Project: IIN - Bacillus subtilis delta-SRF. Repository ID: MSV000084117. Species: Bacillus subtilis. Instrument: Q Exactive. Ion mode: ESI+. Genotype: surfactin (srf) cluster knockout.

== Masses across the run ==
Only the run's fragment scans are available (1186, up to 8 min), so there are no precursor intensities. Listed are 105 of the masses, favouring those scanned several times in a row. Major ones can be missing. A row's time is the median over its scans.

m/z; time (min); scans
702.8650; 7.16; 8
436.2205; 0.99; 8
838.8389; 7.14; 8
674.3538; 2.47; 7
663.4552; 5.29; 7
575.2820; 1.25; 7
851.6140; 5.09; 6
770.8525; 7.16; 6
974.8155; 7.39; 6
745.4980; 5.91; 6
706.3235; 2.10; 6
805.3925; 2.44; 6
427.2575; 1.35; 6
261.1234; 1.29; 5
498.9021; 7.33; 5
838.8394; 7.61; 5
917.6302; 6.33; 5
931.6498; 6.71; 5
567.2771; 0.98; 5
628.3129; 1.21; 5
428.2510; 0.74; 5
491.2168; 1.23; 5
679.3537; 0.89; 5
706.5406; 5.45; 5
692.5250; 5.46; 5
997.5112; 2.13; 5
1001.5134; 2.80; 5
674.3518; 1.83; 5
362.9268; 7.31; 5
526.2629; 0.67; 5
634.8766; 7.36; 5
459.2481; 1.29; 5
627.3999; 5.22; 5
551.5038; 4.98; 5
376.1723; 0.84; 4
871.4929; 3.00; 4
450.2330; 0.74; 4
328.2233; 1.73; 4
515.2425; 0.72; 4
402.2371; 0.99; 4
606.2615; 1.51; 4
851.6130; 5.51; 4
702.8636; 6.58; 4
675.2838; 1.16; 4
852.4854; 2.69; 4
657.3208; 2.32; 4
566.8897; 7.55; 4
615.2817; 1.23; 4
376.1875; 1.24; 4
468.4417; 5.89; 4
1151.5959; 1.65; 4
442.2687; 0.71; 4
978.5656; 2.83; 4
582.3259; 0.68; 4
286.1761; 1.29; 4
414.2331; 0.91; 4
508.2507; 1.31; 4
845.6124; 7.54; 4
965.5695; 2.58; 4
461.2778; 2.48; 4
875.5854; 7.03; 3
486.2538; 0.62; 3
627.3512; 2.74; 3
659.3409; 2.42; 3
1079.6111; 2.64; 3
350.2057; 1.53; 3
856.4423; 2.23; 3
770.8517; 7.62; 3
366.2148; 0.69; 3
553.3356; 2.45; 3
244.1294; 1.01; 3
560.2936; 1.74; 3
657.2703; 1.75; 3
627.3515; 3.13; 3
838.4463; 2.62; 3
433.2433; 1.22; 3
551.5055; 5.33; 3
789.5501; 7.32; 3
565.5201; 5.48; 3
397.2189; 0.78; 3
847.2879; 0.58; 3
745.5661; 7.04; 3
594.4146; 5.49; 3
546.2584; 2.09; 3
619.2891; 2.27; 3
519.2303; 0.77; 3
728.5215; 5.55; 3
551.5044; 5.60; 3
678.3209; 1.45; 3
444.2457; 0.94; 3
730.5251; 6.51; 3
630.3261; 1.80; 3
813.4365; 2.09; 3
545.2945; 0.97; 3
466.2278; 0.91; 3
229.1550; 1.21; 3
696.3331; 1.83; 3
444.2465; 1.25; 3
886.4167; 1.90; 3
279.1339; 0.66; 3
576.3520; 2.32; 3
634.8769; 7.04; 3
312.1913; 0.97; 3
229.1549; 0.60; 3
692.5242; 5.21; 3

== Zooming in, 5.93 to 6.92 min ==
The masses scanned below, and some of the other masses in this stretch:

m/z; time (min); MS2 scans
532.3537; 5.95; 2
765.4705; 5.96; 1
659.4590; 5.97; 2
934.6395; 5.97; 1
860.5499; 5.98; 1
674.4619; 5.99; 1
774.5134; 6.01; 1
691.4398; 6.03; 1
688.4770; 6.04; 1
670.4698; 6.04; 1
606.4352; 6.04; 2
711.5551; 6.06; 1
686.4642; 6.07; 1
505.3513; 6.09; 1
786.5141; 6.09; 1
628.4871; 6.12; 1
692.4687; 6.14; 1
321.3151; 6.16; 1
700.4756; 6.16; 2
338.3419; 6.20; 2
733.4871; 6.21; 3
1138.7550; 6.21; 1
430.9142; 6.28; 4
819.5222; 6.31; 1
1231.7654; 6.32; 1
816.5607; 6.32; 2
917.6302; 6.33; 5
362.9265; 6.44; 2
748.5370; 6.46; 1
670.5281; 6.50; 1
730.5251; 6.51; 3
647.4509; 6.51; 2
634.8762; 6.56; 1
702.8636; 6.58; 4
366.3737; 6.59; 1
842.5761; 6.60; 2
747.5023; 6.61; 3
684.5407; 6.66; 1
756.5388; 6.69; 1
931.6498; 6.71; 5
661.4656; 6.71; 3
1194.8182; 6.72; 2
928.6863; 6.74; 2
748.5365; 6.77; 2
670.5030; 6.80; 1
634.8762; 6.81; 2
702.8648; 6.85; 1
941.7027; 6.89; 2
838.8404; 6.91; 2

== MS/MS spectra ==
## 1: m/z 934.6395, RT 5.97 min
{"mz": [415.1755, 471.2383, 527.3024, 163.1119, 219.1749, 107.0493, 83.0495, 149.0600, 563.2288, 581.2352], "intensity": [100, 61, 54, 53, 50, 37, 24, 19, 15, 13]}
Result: Tentatively CC(C)(C)c1cc(CCC(=O)OCC(CO)(COC(=O)CCc2cc(C(C)(C)C)c(O)c(C(C)(C)C)c2)COC(=O)CCc2cc(C(C)(C)C)c(O)c(C(C)(C)C)c2)cc(C(C)(C)C)c1O (C56H84O10, [M+NH4]+).
Structure candidates for C56H84O10 [M+NH4]+, most likely first: CC(C)(C)c1cc(CCC(=O)OCC(CO)(COC(=O)CCc2cc(C(C)(C)C)c(O)c(C(C)(C)C)c2)COC(=O)CCc2cc(C(C)(C)C)c(O)c(C(C)(C)C)c2)cc(C(C)(C)C)c1O 0.65; something else 0.35
Fragment ions: 581.2352: C32H37O10+; 527.3024: C31H43O7+; 471.2383: C27H35O7+; 415.1755: C23H27O7+; 219.1749: C15H23O+; 163.1119: C11H15O+; 149.0600: C9H9O2+; 107.0493: C7H7O+; 83.0495: C5H7O+

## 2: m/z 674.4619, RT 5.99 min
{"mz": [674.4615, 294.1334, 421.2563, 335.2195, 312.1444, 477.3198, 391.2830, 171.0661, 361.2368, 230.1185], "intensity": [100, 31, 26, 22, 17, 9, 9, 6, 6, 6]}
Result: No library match. Tentative formulas, best first: C39H64NO8+, score 0.18.

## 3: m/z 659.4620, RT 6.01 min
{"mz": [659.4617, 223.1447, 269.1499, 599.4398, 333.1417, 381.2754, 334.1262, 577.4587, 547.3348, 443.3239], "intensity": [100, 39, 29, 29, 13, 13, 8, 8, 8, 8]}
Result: C36H64N2NaO7+; most likely C36H64N2O7 as [M+Na]+. No structure assigned. This scan alone may not settle the call.
Fragment ions: 659.4617: precursor; 599.4398: C34H60N2NaO5+; 547.3348: C28H48N2NaO7+

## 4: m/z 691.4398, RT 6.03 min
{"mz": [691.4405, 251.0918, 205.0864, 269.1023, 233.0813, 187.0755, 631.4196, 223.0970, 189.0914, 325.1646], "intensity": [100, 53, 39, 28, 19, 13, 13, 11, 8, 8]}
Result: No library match. Tentative formulas, best first: C39H63O10+, score 0.10. Neutral losses: C2H4O2 to 631.4196.

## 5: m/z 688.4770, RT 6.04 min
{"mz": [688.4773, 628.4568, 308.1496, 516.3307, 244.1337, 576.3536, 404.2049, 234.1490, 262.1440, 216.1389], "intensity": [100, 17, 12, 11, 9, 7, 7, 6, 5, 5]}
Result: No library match. Tentative formulas, best first: C40H66NO8+, score 0.16. Neutral losses: C2H4O2 to 628.4568.

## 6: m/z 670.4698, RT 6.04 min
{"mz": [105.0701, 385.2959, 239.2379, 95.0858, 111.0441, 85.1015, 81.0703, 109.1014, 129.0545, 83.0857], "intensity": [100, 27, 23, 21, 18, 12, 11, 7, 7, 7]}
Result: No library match. Tentative formulas, best first: C40H64NO7+, score 0.21. Low-mass fragments fit 109.1014 C8H13+, 105.0701 C8H9+, 95.0858 C7H11+, 85.1015 C6H13+, 83.0857 C6H11+, 81.0703 C6H9+.

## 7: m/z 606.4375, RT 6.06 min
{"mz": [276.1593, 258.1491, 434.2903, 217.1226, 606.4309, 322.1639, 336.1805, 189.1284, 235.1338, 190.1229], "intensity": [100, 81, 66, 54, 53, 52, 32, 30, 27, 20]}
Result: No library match. Tentative formulas, best first: C35H60NO7+, score 0.39.

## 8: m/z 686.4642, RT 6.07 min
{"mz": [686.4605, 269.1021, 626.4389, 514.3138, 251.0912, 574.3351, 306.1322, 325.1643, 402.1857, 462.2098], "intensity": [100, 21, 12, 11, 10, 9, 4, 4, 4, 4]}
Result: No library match. Tentative formulas, best first: C40H64NO8+, score 0.20. Neutral losses: C2H4O2 to 626.4389.

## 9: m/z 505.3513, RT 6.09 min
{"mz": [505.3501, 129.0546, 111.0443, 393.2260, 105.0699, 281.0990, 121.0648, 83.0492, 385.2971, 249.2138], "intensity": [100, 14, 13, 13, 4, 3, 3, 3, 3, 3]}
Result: Tentative composition C28H50NaO6+.
Fragment ions: 505.3501: precursor; 393.2260: C20H34NaO6+; 385.2971: C22H41O5+; 281.0990: C12H18NaO6+; 129.0546: C6H9O3+; 121.0648: C8H9O+; 111.0443: C6H7O2+; 105.0699: C8H9+; 83.0492: C5H7O+

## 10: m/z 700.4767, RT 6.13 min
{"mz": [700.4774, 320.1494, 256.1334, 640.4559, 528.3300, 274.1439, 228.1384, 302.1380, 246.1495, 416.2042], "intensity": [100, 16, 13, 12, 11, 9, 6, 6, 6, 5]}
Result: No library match. Tentative formulas, best first: C41H66NO8+, score 0.10. Neutral losses: C2H4O2 to 640.4559.

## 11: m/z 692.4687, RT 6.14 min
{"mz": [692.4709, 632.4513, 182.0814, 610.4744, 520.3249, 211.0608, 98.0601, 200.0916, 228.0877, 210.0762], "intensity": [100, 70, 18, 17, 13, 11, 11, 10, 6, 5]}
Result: C37H67NNaO9+; most likely C37H67NO9 as [M+Na]+. No structure assigned.
Fragment ions: 692.4709: precursor; 632.4513: C35H63NNaO7+; 520.3249: C27H47NNaO7+; 228.0877: C10H14NO5+; 211.0608: C10H11O5+; 210.0762: C10H12NO4+; 200.0916: C9H14NO4+; 182.0814: C9H12NO3+; 98.0601: C5H8NO+

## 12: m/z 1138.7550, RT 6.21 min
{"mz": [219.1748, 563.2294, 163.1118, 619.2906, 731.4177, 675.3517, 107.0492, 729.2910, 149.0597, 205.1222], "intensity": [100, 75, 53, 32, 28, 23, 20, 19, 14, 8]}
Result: Tentative composition C69H104NO12+.
Structure candidates for C69H100O12 [M+NH4]+, most likely first: CC(C)(C)c1cc(CCC(=O)OC(OC(=O)CCc2cc(C(C)(C)C)c(O)c(C(C)(C)C)c2)(OC(=O)CCc2cc(C(C)(C)C)c(O)c(C(C)(C)C)c2)OC(=O)CCc2cc(C(C)(C)C)c(O)c(C(C)(C)C)c2)cc(C(C)(C)C)c1O 0.11; CC(C)(C)c1cc(CCC(=O)OCC(COC(=O)CCc2cc(C(C)(C)C)c(O)c(C(C)(C)C)c2)(COC(=O)CCc2cc(C(C)(C)C)c(O)c(C(C)(C)C)c2)COC(=O)CCc2cc(C(C)(C)C)c(O)c(C(C)(C)C)c2)ccc1O 0.09; something else 0.80
Fragment ions: 731.4177: C44H59O9+; 729.2910: C41H45O12+; 675.3517: C40H51O9+; 219.1748: C15H23O+; 205.1222: C13H17O2+; 163.1118: C11H15O+; 149.0597: C9H9O2+; 107.0492: C7H7O+

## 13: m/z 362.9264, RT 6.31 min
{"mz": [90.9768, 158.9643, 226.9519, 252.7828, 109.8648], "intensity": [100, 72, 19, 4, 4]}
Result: Reads as salt cluster ion.

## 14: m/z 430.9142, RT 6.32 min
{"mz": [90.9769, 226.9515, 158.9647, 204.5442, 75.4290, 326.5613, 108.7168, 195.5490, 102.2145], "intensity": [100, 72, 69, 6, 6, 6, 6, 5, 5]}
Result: Reads as salt cluster ion.

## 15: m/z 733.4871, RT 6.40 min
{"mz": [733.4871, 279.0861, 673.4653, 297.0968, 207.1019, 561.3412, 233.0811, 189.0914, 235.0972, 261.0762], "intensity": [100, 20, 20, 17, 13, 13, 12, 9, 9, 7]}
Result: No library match. Tentative formulas, best first: C42H69O10+, score 0.15. Neutral losses: C2H4O2 to 673.4653.

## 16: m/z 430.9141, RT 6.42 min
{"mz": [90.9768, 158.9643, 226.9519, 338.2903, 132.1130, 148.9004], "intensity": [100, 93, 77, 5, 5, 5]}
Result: Reads as salt cluster ion.

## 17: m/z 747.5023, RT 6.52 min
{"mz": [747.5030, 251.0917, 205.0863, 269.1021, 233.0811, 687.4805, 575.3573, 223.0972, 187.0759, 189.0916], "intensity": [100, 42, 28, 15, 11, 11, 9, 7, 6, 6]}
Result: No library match. Tentative formulas, best first: C43H71O10+, score 0.12. Neutral losses: C2H4O2 to 687.4805.

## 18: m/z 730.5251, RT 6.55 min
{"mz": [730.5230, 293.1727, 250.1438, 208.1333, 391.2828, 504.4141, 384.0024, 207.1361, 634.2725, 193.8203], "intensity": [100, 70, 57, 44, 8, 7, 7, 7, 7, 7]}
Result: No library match. Tentative formulas, best first: C41H73NNaO8+, score 0.11.

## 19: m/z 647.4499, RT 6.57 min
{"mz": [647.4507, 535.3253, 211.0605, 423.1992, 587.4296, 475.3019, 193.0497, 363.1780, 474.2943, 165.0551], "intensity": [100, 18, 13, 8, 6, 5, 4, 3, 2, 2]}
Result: C36H64NaO8+; most likely C36H64O8 as [M+Na]+. No structure assigned. Class: Carboxylic acids and derivatives.
Fragment ions: 647.4507: precursor; 587.4296: C34H60NaO6+; 535.3253: C28H48NaO8+; 475.3019: C26H44NaO6+; 423.1992: C20H32NaO8+; 363.1780: C18H28NaO6+; 211.0605: C10H11O5+; 193.0497: C10H9O4+; 165.0551: C9H9O3+

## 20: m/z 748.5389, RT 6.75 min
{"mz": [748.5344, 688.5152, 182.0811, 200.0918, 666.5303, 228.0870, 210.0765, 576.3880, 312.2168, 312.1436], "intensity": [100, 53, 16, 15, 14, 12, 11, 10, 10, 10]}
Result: Tentative composition C41H75NNaO9+.
Fragment ions: 748.5344: precursor; 576.3880: C31H55NNaO7+; 228.0870: C10H14NO5+; 210.0765: C10H12NO4+; 200.0918: C9H14NO4+; 182.0811: C9H12NO3+

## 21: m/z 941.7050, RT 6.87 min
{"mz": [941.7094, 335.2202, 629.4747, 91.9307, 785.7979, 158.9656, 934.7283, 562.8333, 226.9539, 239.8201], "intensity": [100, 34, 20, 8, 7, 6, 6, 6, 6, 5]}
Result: C55H98NaO10+; most likely C55H98O10 as [M+Na]+. No structure assigned. Class: Glycerolipids. This scan alone may not settle the call.

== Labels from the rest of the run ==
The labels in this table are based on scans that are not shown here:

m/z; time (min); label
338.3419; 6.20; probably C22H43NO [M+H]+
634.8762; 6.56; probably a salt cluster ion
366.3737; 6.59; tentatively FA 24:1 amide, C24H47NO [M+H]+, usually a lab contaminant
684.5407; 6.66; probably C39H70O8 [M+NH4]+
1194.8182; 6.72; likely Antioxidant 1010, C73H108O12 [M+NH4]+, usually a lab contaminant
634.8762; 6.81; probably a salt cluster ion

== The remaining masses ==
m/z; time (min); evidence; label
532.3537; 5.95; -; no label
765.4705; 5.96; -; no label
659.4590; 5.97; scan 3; probably C36H64N2O7 [M+Na]+
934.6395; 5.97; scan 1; tentatively CC(C)(C)c1cc(CCC(=O)OCC(CO)(COC(=O)CCc2cc(C(C)(C)C)c(O)c(C(C)(C)C)c2)COC(=O)CCc2cc(C(C)(C)C)c(O)c(C(C)(C)C)c2)cc(C(C)(C)C)c1O, C56H84O10 [M+NH4]+, usually a lab contaminant
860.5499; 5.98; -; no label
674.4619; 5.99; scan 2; no label
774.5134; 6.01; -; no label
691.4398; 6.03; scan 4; no label
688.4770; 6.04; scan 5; no label
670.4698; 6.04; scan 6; no label
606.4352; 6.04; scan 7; no label
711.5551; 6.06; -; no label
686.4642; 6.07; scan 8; no label
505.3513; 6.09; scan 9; tentatively C28H50NaO6+
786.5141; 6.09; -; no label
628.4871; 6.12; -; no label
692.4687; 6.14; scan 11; probably C37H67NO9 [M+Na]+
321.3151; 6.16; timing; probably [M+H-NH3]+ of the molecule that gives 338.3419 (C22H43NO)
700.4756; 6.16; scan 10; no label
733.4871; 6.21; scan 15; no label
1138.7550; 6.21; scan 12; tentatively C69H104NO12+
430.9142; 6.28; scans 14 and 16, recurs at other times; probably a salt cluster ion (perhaps background, or a peak's tail)
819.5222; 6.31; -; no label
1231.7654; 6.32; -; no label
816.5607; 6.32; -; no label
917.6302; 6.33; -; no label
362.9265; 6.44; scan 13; probably a salt cluster ion
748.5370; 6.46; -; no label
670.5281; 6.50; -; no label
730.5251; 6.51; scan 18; no label
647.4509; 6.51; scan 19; probably C36H64O8 [M+Na]+
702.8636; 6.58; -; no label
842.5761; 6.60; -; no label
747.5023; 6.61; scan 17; no label
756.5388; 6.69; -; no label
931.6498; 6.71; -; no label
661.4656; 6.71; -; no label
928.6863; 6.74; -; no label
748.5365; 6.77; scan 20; tentatively C41H75NNaO9+
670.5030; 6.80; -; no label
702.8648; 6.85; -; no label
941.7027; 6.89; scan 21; probably C55H98O10 [M+Na]+
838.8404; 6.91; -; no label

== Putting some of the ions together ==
- At 6.20 min, 2 masses probably come from one molecule, C22H43NO: 338.3419 [M+H]+ and 321.3151 [M+H-NH3]+.